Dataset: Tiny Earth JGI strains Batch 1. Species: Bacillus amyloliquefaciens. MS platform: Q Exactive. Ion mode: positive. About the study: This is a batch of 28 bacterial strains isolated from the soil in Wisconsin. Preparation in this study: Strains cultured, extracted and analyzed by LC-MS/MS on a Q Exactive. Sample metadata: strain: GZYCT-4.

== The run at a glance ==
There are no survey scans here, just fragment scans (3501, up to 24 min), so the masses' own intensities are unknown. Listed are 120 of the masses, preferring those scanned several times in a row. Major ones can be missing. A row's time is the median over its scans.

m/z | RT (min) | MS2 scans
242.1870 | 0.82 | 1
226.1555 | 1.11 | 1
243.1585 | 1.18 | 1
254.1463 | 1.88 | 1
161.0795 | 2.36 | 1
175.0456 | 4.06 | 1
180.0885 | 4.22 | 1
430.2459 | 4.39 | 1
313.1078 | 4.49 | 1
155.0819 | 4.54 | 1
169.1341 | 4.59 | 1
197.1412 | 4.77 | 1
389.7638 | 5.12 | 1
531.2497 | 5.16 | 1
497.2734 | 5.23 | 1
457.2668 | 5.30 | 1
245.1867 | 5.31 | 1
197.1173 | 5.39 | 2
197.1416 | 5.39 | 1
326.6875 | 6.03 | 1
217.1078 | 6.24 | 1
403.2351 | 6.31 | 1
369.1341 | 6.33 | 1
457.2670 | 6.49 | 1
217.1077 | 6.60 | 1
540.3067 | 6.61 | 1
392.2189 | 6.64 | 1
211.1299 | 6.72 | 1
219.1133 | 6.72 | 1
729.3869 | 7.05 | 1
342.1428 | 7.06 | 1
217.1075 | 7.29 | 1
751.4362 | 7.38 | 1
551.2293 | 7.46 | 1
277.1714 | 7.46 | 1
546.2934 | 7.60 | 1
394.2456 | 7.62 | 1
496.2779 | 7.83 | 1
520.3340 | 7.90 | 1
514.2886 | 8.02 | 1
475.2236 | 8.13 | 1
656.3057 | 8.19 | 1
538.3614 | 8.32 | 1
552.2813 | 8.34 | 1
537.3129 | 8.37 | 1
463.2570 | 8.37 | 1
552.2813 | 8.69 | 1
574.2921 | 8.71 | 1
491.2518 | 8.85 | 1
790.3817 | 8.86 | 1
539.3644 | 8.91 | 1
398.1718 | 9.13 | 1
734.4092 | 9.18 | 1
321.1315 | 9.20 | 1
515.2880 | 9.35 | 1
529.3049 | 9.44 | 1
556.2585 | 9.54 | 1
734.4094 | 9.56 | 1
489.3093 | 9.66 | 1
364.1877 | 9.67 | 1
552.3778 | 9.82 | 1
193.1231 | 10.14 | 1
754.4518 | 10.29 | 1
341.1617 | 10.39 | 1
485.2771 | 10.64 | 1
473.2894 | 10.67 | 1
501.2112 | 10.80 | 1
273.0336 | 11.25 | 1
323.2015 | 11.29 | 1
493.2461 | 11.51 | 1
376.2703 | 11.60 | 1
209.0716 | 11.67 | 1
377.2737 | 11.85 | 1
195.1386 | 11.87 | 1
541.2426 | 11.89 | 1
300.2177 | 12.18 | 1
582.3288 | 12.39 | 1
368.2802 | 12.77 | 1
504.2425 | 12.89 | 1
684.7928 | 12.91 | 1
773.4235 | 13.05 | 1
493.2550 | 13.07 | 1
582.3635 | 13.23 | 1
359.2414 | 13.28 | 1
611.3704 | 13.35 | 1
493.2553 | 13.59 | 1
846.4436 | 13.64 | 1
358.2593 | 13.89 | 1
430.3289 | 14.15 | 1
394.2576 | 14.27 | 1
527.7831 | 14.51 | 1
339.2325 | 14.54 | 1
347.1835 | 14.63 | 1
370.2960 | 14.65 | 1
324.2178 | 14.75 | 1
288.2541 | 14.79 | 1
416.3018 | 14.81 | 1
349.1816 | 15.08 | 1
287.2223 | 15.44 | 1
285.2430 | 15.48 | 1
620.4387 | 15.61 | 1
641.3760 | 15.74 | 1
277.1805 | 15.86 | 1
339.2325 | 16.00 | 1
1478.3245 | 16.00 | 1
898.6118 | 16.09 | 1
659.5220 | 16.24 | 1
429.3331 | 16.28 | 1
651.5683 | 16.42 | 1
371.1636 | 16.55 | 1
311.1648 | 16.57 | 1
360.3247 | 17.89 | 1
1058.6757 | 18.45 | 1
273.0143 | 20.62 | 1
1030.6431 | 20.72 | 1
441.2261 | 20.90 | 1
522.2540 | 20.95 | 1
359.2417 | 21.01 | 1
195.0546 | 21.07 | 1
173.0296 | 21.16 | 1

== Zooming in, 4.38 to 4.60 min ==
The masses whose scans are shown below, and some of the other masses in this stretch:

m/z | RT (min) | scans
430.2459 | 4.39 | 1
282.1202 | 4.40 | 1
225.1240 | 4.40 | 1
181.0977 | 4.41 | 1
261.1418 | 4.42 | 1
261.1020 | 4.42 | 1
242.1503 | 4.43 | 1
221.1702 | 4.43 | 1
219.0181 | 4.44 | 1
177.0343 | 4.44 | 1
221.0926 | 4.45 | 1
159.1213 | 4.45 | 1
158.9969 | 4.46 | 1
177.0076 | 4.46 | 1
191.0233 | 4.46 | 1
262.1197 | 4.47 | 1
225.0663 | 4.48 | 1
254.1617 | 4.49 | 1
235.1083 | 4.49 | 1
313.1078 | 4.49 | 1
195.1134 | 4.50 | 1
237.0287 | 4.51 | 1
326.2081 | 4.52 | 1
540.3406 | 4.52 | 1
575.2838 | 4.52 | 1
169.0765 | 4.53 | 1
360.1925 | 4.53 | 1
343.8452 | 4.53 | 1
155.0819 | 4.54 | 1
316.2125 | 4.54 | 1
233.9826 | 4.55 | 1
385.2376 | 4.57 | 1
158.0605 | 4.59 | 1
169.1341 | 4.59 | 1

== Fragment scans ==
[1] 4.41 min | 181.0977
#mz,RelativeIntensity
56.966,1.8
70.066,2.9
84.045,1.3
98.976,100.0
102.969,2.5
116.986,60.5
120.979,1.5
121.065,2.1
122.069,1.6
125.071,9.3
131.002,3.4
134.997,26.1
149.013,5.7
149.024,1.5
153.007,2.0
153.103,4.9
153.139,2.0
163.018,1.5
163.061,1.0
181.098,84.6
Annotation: Best ion formula, uncertain: C9H13N2O2+. Possibly formed in the source. Some main peaks are unassigned, so the spectrum may be mixed.

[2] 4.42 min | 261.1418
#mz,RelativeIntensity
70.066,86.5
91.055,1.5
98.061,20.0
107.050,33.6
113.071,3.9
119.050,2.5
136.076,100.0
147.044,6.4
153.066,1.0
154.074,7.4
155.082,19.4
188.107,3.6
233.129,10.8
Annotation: No annotation.

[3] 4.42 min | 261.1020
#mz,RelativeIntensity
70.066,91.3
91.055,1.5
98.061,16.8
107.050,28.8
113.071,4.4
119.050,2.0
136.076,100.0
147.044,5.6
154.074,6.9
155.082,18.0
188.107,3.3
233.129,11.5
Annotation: Fragments with one fitting formula: 155.082 C7H11N2O2+, 136.076 C8H10NO+, 107.050 C7H7O+, 98.061 C5H8NO+. Often a marker: 136.076 (tyrosine immonium); isomers are possible.

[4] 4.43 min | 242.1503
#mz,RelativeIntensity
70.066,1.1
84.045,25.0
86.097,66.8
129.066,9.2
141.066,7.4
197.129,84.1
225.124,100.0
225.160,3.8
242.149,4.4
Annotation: [M+H]+ of C11H19N3O3; a weak lead is CC(C)CC1NC(=O)C(CCC(N)=O)NC1=O or something close to it. Estimated probability 0.64. Class: Carboxylic acids and derivatives.
Fragment ions: 242.149 = precursor; 225.124 = C11H17N2O3+ (loss of NH3); 197.129 = C10H17N2O2+ (loss of CH3NO); 141.066 = C6H9N2O2+; 129.066 = C5H9N2O2+; 86.097 = C5H12N+; 84.045 = C4H6NO+

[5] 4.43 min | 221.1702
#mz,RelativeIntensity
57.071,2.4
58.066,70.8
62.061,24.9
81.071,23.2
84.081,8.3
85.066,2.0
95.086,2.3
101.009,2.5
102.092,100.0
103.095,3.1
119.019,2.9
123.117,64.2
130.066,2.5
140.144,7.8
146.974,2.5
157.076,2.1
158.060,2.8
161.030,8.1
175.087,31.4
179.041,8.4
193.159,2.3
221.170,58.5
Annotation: Fragments with one fitting formula: 102.092 C5H12NO+.

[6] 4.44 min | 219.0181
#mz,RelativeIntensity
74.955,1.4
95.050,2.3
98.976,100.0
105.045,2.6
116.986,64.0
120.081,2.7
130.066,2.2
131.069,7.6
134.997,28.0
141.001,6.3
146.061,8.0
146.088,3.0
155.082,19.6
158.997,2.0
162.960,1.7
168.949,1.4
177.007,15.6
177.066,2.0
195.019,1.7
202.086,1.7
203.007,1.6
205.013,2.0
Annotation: Losses from the precursor: C2H2O to 177.007.

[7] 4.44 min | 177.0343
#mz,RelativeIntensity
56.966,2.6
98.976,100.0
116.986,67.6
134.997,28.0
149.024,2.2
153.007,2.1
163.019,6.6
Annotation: Probably not a sample metabolite as such: calcium adduct ion, CaC7H9N2O+. Estimated probability 0.73.

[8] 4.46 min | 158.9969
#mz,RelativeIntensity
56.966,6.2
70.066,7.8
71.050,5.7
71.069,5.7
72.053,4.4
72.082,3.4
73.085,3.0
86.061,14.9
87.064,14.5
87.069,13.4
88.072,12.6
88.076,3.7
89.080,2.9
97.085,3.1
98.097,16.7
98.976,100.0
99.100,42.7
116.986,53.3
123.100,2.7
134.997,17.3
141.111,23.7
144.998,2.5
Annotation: Reads as inorganic or metal-containing ion. A better scan would help confirm this. Estimated probability 0.78.

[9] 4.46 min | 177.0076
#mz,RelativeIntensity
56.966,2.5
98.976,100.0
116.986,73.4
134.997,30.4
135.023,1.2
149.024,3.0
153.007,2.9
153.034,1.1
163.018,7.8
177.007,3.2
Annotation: Probably not a sample metabolite as such: calcium adduct ion, CaC4H9O5+. Estimated probability 0.91.

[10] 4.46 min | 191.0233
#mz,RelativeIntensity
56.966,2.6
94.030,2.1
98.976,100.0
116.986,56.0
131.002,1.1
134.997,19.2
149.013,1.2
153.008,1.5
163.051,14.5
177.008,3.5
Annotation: Probably not a sample metabolite as such: calcium adduct ion, CaC5H11O5+. Estimated probability 0.88.

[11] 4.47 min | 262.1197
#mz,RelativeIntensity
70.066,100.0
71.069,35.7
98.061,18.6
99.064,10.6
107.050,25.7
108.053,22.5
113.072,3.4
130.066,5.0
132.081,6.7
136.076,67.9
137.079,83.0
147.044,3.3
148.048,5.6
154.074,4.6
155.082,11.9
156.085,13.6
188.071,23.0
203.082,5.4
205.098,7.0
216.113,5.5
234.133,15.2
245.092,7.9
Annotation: Fragments with one fitting formula: 155.082 C7H11N2O2+, 136.076 C8H10NO+, 132.081 C9H10N+, 130.066 C9H8N+, 107.050 C7H7O+, 98.061 C5H8NO+. Often a marker: 136.076 (tyrosine immonium); isomers are possible.

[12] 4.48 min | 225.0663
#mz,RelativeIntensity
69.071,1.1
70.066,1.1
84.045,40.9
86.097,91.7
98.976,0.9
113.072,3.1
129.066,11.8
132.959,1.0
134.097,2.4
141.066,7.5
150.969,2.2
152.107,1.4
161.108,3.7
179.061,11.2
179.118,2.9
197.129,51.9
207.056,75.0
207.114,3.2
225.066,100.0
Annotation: The ion is C13H9N2O2+.

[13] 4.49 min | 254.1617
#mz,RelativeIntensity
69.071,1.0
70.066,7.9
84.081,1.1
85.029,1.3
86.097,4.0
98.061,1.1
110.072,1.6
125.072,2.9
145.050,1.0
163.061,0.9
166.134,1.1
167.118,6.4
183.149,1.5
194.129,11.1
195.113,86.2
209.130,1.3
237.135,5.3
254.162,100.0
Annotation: [M+H]+ of C11H19N5O2; a weak lead is Verpacamide A, NC(N)=NCCCC1NC(=O)C2CCCN2C1=O or something close to it. Estimated probability 0.60. Class: Carboxylic acids and derivatives.
Fragment ions: 254.162 = precursor; 237.135 = C11H17N4O2+ (loss of NH3); 195.113 = C10H15N2O2+ (loss of CH5N3); 194.129 = C10H16N3O+ (loss of CH4N2O); 167.118 = C9H15N2O+ (loss of C2H5N3O); 86.097 = C5H12N+; 70.066 = C4H8N+

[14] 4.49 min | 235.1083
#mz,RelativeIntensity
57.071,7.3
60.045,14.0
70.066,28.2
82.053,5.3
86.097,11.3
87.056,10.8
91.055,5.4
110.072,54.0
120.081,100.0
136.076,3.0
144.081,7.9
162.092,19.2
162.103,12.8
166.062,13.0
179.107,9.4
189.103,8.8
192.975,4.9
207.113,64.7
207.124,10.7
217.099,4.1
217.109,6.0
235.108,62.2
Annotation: Ion C12H15N2O3+, likely [M+H]+ of C12H14N2O3; structure open. Estimated probability 0.77. Class: Carboxylic acids and derivatives.
Fragment ions: 235.108 = precursor; 217.099 = C12H13N2O2+ (loss of H2O); 207.113 = C11H15N2O2+ (loss of CO); 189.103 = C11H13N2O+ (loss of CH2O2); 179.107 = C11H15O2+ (loss of CN2O); 162.092 = C10H12NO+ (loss of C2H3NO2); 144.081 = C10H10N+ (loss of C2H5NO3); 120.081 = C8H10N+; 91.055 = C7H7+; 87.056 = C3H7N2O+; 70.066 = C4H8N+; 60.045 = C2H6NO+; 57.071 = C4H9+
Ranked candidates for C12H14N2O3 [M+H]+: CYCLO(-PHE-SER), O=C1NC(Cc2ccccc2)C(=O)NC1CO: 26%; not listed: 74%

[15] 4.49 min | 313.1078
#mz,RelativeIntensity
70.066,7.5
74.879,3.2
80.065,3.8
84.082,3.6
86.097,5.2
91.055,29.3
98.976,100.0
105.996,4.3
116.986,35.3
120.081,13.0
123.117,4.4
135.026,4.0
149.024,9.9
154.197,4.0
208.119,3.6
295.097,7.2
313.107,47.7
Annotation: Fragments with one fitting formula: 120.081 C8H10N+, 91.055 C7H7+, 86.097 C5H12N+. Often a marker: 91.055 (benzyl or tropylium); isomers are possible.

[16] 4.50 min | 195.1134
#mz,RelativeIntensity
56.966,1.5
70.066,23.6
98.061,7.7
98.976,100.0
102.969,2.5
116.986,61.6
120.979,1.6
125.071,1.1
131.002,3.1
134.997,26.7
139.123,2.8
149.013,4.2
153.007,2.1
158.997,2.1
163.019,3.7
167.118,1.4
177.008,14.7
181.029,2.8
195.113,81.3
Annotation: Best ion formula, uncertain: C10H15N2O2+. Some main peaks are unassigned, so the spectrum may be mixed.

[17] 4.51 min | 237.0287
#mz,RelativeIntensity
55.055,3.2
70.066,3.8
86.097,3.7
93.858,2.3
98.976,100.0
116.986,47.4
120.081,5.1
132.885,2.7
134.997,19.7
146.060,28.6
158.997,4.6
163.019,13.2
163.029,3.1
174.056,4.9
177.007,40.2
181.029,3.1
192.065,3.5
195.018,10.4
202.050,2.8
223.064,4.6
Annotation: Probably not a sample metabolite as such: calcium adduct ion, CaC7H12NO4Na+. Estimated probability 0.77.

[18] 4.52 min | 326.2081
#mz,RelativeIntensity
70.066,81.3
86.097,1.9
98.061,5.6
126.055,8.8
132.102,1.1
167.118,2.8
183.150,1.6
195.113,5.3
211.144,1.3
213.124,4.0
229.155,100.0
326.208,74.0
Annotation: [M+H]+ of C16H27N3O4; a weak lead is Pro-Pro-Ile, CCC(C)C(NC(=O)C1CCCN1C(=O)C1CCCN1)C(=O)O or something close to it. Estimated probability 0.52. Class: Polypeptides.
Fragment ions: 326.208 = precursor; 229.155 = C11H21N2O3+ (loss of C5H7NO); 195.113 = C10H15N2O2+; 126.055 = C6H8NO2+; 98.061 = C5H8NO+; 70.066 = C4H8N+
Ranked candidates for C16H27N3O4 [M+H]+: Pro-Pro-Ile, CCC(C)C(NC(=O)C1CCCN1C(=O)C1CCCN1)C(=O)O: 5%; Pro-Pro-Leu, CC(C)CC(NC(=O)C1CCCN1C(=O)C1CCCN1)C(=O)O: 5%; not listed: 90%

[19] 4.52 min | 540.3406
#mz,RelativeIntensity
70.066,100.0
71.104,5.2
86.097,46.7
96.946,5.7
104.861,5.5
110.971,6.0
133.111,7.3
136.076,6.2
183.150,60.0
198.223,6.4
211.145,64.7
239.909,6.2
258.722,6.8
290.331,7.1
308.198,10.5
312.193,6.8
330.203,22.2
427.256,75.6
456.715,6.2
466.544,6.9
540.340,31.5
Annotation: [M+H]+ of C26H45N5O7; a weak lead is CCC(C)C(N)C(=O)N1CCCC1C(=O)N1CCCC1C(=O)NC(CC(C)C)C(=O)NC(C(=O)O)C(C)O or something close to it. Estimated probability 0.52. Class: Polypeptides.
Fragment ions: 540.340 = precursor; 427.256 = C20H35N4O6+; 330.203 = C15H28N3O5+; 312.193 = C15H26N3O4+; 308.198 = C16H26N3O3+; 211.145 = C11H19N2O2+; 198.223 = C13H28N+; 183.150 = C10H19N2O+; 136.076 = C8H10NO+; 86.097 = C5H12N+; 70.066 = C4H8N+
Ranked candidates for C26H45N5O7 [M+H]+: CCC(C)C(N)C(=O)N1CCCC1C(=O)N1CCCC1C(=O)NC(CC(C)C)C(=O)NC(C(=O)O)C(C)O: 28%; CCC(C)C(N)C(=O)N1CCCC1C(=O)N1CCCC1C(=O)NC(C(=O)NC(C(=O)O)C(C)O)C(C)CC (in silico): 3%; CC(C)CC(N)C(=O)N1CCCC1C(=O)N1CCCC1C(=O)NC(CC(C)C)C(=O)NC(C(=O)O)C(C)O (in silico): 3%; not listed: 66%

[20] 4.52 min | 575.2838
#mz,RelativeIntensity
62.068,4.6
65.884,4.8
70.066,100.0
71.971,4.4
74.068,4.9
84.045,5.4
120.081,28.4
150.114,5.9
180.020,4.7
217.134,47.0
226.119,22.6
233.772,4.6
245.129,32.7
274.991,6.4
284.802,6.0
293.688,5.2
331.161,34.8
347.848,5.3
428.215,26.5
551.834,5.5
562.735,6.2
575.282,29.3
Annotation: Likely NC(=O)CCC(NC(=O)C1CCCN1C(=O)C1CCCN1C(=O)C(N)Cc1ccccc1)C(=O)NC(CO)C(=O)O or a close isomer (C27H38N6O8, [M+H]+). Estimated probability 0.71. Class: Polypeptides.
Fragment ions: 575.282 = precursor; 428.215 = C18H30N5O7+; 245.129 = C14H17N2O2+; 226.119 = C10H16N3O3+; 217.134 = C13H17N2O+; 150.114 = C6H16NO3+; 120.081 = C8H10N+; 84.045 = C4H6NO+; 70.066 = C4H8N+

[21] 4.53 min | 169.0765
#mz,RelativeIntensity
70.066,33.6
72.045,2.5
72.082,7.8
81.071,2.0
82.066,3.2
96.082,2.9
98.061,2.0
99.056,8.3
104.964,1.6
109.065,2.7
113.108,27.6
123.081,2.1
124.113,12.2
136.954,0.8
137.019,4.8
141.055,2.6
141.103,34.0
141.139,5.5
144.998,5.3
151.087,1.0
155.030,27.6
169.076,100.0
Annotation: Best ion formula, uncertain: C11H9N2+. The call may need more than this one scan.

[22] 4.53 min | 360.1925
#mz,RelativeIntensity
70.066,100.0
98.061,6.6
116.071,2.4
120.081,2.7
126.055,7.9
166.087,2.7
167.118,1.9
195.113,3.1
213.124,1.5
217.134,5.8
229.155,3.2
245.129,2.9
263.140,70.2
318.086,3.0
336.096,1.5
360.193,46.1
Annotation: [M+H]+ of C19H25N3O4; a weak lead is Pro-Pro-Phe, O=C(O)C(Cc1ccccc1)NC(=O)C1CCCN1C(=O)C1CCCN1 or something close to it. Estimated probability 0.52. Class: Polypeptides.
Fragment ions: 360.193 = precursor; 263.140 = C14H19N2O3+ (loss of C5H7NO); 217.134 = C13H17N2O+; 126.055 = C6H8NO2+; 98.061 = C5H8NO+; 70.066 = C4H8N+
Ranked candidates for C19H25N3O4 [M+H]+: Pro-Pro-Phe, O=C(O)C(Cc1ccccc1)NC(=O)C1CCCN1C(=O)C1CCCN1: 35%; Pro-Phe-Pro, O=C(NC(Cc1ccccc1)C(=O)N1CCCC1C(=O)O)C1CCCN1: 4%; not listed: 61%

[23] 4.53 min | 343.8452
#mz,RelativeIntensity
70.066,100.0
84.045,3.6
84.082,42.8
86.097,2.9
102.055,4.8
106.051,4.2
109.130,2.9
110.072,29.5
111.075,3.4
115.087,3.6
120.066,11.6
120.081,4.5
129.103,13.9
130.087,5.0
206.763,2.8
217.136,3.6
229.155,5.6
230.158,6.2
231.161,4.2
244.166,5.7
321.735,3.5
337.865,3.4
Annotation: Fragments with one fitting formula: 129.103 C6H13N2O+, 120.066 C4H10NO3+, 110.072 C5H8N3+, 84.082 C5H10N+. Often a marker: 110.072 (histidine immonium), 84.082 (lysine or pipecolate immonium); isomers are possible.

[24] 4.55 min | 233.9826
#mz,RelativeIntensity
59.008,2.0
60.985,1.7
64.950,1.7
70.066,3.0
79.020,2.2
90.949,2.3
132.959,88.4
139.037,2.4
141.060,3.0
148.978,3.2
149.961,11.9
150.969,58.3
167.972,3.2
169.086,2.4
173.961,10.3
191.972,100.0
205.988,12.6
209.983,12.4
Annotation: Reads as inorganic or metal-containing ion. Estimated probability 0.80.

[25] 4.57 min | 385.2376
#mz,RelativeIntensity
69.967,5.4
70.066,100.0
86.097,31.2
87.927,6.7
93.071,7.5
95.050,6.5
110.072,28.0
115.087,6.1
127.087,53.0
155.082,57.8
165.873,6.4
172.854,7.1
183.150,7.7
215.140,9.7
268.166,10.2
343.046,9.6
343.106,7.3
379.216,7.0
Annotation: Fragments with one fitting formula: 155.082 C7H11N2O2+, 127.087 C6H11N2O+, 115.087 C5H11N2O+, 110.072 C5H8N3+, 95.050 C6H7O+, 93.071 C7H9+, 86.097 C5H12N+. Often a marker: 110.072 (histidine immonium), 86.097 (leucine or isoleucine immonium); isomers are possible.

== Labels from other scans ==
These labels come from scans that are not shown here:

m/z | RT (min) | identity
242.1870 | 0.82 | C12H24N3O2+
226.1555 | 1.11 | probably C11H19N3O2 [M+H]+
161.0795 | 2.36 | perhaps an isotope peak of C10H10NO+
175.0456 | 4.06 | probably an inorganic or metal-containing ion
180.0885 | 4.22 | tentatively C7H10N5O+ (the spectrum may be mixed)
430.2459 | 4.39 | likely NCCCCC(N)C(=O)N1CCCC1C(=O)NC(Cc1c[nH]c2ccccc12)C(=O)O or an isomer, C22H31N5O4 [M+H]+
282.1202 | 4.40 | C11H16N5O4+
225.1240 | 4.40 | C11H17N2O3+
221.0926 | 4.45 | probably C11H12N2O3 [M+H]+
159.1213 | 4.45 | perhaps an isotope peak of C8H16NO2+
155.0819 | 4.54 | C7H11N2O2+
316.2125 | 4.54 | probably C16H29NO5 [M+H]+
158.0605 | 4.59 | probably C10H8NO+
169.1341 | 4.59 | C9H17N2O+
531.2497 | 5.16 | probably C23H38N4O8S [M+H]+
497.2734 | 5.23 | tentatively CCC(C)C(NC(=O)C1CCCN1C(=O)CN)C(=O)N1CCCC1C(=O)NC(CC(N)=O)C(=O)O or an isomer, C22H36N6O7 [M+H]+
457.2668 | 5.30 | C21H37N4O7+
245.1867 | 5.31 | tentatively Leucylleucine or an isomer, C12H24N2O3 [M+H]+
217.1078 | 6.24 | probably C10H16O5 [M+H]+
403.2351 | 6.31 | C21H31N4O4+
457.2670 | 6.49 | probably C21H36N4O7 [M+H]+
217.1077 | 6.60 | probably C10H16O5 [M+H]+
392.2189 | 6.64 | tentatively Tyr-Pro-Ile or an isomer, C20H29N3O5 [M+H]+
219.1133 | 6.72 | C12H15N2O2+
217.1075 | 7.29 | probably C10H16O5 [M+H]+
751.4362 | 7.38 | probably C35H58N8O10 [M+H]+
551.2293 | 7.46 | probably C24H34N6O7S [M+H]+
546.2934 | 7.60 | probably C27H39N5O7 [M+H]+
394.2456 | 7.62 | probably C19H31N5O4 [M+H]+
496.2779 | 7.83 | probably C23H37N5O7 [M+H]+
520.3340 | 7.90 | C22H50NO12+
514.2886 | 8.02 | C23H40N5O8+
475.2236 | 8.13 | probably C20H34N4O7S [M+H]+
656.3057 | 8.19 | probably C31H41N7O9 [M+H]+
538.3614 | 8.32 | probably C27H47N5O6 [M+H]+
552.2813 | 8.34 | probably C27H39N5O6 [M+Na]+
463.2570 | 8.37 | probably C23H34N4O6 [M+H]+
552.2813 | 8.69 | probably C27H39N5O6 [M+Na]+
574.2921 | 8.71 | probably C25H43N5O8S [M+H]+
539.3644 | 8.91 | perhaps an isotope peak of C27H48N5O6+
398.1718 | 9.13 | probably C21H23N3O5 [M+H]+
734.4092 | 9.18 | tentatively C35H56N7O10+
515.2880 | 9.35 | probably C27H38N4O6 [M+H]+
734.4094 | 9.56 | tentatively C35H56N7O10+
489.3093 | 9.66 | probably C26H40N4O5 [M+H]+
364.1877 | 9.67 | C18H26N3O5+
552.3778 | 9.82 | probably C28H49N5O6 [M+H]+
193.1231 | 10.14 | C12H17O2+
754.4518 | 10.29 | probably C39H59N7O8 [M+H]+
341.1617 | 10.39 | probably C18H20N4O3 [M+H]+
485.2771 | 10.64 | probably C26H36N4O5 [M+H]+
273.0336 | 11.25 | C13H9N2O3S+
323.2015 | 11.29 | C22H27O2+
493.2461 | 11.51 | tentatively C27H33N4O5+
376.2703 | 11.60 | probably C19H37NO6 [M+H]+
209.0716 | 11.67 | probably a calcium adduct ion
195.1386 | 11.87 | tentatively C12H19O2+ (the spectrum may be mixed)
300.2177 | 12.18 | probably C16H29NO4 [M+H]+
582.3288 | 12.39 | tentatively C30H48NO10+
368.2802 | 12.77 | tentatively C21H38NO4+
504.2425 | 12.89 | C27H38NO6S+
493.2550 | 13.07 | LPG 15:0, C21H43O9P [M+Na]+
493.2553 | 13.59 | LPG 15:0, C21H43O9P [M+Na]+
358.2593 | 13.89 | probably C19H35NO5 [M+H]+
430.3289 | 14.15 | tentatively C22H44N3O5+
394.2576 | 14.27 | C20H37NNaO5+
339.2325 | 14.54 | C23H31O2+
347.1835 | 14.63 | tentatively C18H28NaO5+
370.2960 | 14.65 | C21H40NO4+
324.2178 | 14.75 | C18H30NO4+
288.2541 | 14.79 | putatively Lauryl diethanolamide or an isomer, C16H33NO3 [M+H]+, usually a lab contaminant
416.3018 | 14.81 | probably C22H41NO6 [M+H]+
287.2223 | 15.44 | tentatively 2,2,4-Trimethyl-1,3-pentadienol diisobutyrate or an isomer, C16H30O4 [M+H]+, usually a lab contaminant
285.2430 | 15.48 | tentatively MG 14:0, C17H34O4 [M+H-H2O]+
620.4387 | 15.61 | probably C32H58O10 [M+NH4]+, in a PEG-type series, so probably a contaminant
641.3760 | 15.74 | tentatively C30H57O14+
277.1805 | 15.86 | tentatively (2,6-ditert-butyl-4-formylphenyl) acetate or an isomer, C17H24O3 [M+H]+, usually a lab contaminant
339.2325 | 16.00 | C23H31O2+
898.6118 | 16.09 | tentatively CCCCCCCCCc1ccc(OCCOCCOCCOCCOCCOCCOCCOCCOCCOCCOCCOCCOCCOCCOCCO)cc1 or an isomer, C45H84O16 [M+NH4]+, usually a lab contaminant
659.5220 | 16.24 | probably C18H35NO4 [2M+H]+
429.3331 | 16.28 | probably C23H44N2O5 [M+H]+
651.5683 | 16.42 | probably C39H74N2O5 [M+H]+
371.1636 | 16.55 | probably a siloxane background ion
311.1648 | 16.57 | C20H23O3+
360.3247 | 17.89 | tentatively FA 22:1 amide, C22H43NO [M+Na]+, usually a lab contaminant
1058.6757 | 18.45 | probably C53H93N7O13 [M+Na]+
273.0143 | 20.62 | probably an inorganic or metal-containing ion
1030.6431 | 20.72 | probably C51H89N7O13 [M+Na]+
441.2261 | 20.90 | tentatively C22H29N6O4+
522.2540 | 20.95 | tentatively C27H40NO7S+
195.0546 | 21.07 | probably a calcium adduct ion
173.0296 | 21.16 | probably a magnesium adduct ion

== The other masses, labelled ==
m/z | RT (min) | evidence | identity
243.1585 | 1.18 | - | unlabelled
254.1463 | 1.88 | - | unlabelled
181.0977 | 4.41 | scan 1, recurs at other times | tentatively C9H13N2O2+ (the spectrum may be mixed) (perhaps background, or a peak's tail)
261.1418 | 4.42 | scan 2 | unlabelled
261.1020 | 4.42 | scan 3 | unlabelled
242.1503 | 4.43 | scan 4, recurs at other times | tentatively CC(C)CC1NC(=O)C(CCC(N)=O)NC1=O or an isomer, C11H19N3O3 [M+H]+ (perhaps background, or a peak's tail)
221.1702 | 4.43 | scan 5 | unlabelled
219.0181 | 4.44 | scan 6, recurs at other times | unlabelled (perhaps background, or a peak's tail)
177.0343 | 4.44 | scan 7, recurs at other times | probably a calcium adduct ion (perhaps background, or a peak's tail)
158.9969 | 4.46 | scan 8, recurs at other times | probably an inorganic or metal-containing ion (perhaps background, or a peak's tail)
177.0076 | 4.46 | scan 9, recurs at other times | probably a calcium adduct ion (perhaps background, or a peak's tail)
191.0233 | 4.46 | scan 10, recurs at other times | probably a calcium adduct ion (perhaps background, or a peak's tail)
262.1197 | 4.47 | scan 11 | unlabelled
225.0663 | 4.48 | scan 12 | probably C13H9N2O2+
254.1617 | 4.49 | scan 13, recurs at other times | tentatively Verpacamide A or an isomer, C11H19N5O2 [M+H]+ (perhaps background, or a peak's tail)
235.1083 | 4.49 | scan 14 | probably C12H14N2O3 [M+H]+
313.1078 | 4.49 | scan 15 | unlabelled
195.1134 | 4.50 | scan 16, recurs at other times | tentatively C10H15N2O2+ (the spectrum may be mixed) (perhaps background, or a peak's tail)
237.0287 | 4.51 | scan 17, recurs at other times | probably a calcium adduct ion (perhaps background, or a peak's tail)
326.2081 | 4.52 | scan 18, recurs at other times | tentatively Pro-Pro-Ile or an isomer, C16H27N3O4 [M+H]+ (perhaps background, or a peak's tail)
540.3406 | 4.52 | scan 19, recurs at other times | tentatively CCC(C)C(N)C(=O)N1CCCC1C(=O)N1CCCC1C(=O)NC(CC(C)C)C(=O)NC(C(=O)O)C(C)O or an isomer, C26H45N5O7 [M+H]+ (perhaps background, or a peak's tail)
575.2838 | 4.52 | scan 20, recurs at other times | likely NC(=O)CCC(NC(=O)C1CCCN1C(=O)C1CCCN1C(=O)C(N)Cc1ccccc1)C(=O)NC(CO)C(=O)O or an isomer, C27H38N6O8 [M+H]+ (perhaps background, or a peak's tail)
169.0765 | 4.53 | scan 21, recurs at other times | tentatively C11H9N2+ (perhaps background, or a peak's tail)
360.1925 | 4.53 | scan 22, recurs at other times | tentatively Pro-Pro-Phe or an isomer, C19H25N3O4 [M+H]+ (perhaps background, or a peak's tail)
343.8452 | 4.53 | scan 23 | unlabelled
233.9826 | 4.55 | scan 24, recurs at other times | probably an inorganic or metal-containing ion (perhaps background, or a peak's tail)
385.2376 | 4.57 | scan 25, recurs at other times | unlabelled (perhaps background, or a peak's tail)
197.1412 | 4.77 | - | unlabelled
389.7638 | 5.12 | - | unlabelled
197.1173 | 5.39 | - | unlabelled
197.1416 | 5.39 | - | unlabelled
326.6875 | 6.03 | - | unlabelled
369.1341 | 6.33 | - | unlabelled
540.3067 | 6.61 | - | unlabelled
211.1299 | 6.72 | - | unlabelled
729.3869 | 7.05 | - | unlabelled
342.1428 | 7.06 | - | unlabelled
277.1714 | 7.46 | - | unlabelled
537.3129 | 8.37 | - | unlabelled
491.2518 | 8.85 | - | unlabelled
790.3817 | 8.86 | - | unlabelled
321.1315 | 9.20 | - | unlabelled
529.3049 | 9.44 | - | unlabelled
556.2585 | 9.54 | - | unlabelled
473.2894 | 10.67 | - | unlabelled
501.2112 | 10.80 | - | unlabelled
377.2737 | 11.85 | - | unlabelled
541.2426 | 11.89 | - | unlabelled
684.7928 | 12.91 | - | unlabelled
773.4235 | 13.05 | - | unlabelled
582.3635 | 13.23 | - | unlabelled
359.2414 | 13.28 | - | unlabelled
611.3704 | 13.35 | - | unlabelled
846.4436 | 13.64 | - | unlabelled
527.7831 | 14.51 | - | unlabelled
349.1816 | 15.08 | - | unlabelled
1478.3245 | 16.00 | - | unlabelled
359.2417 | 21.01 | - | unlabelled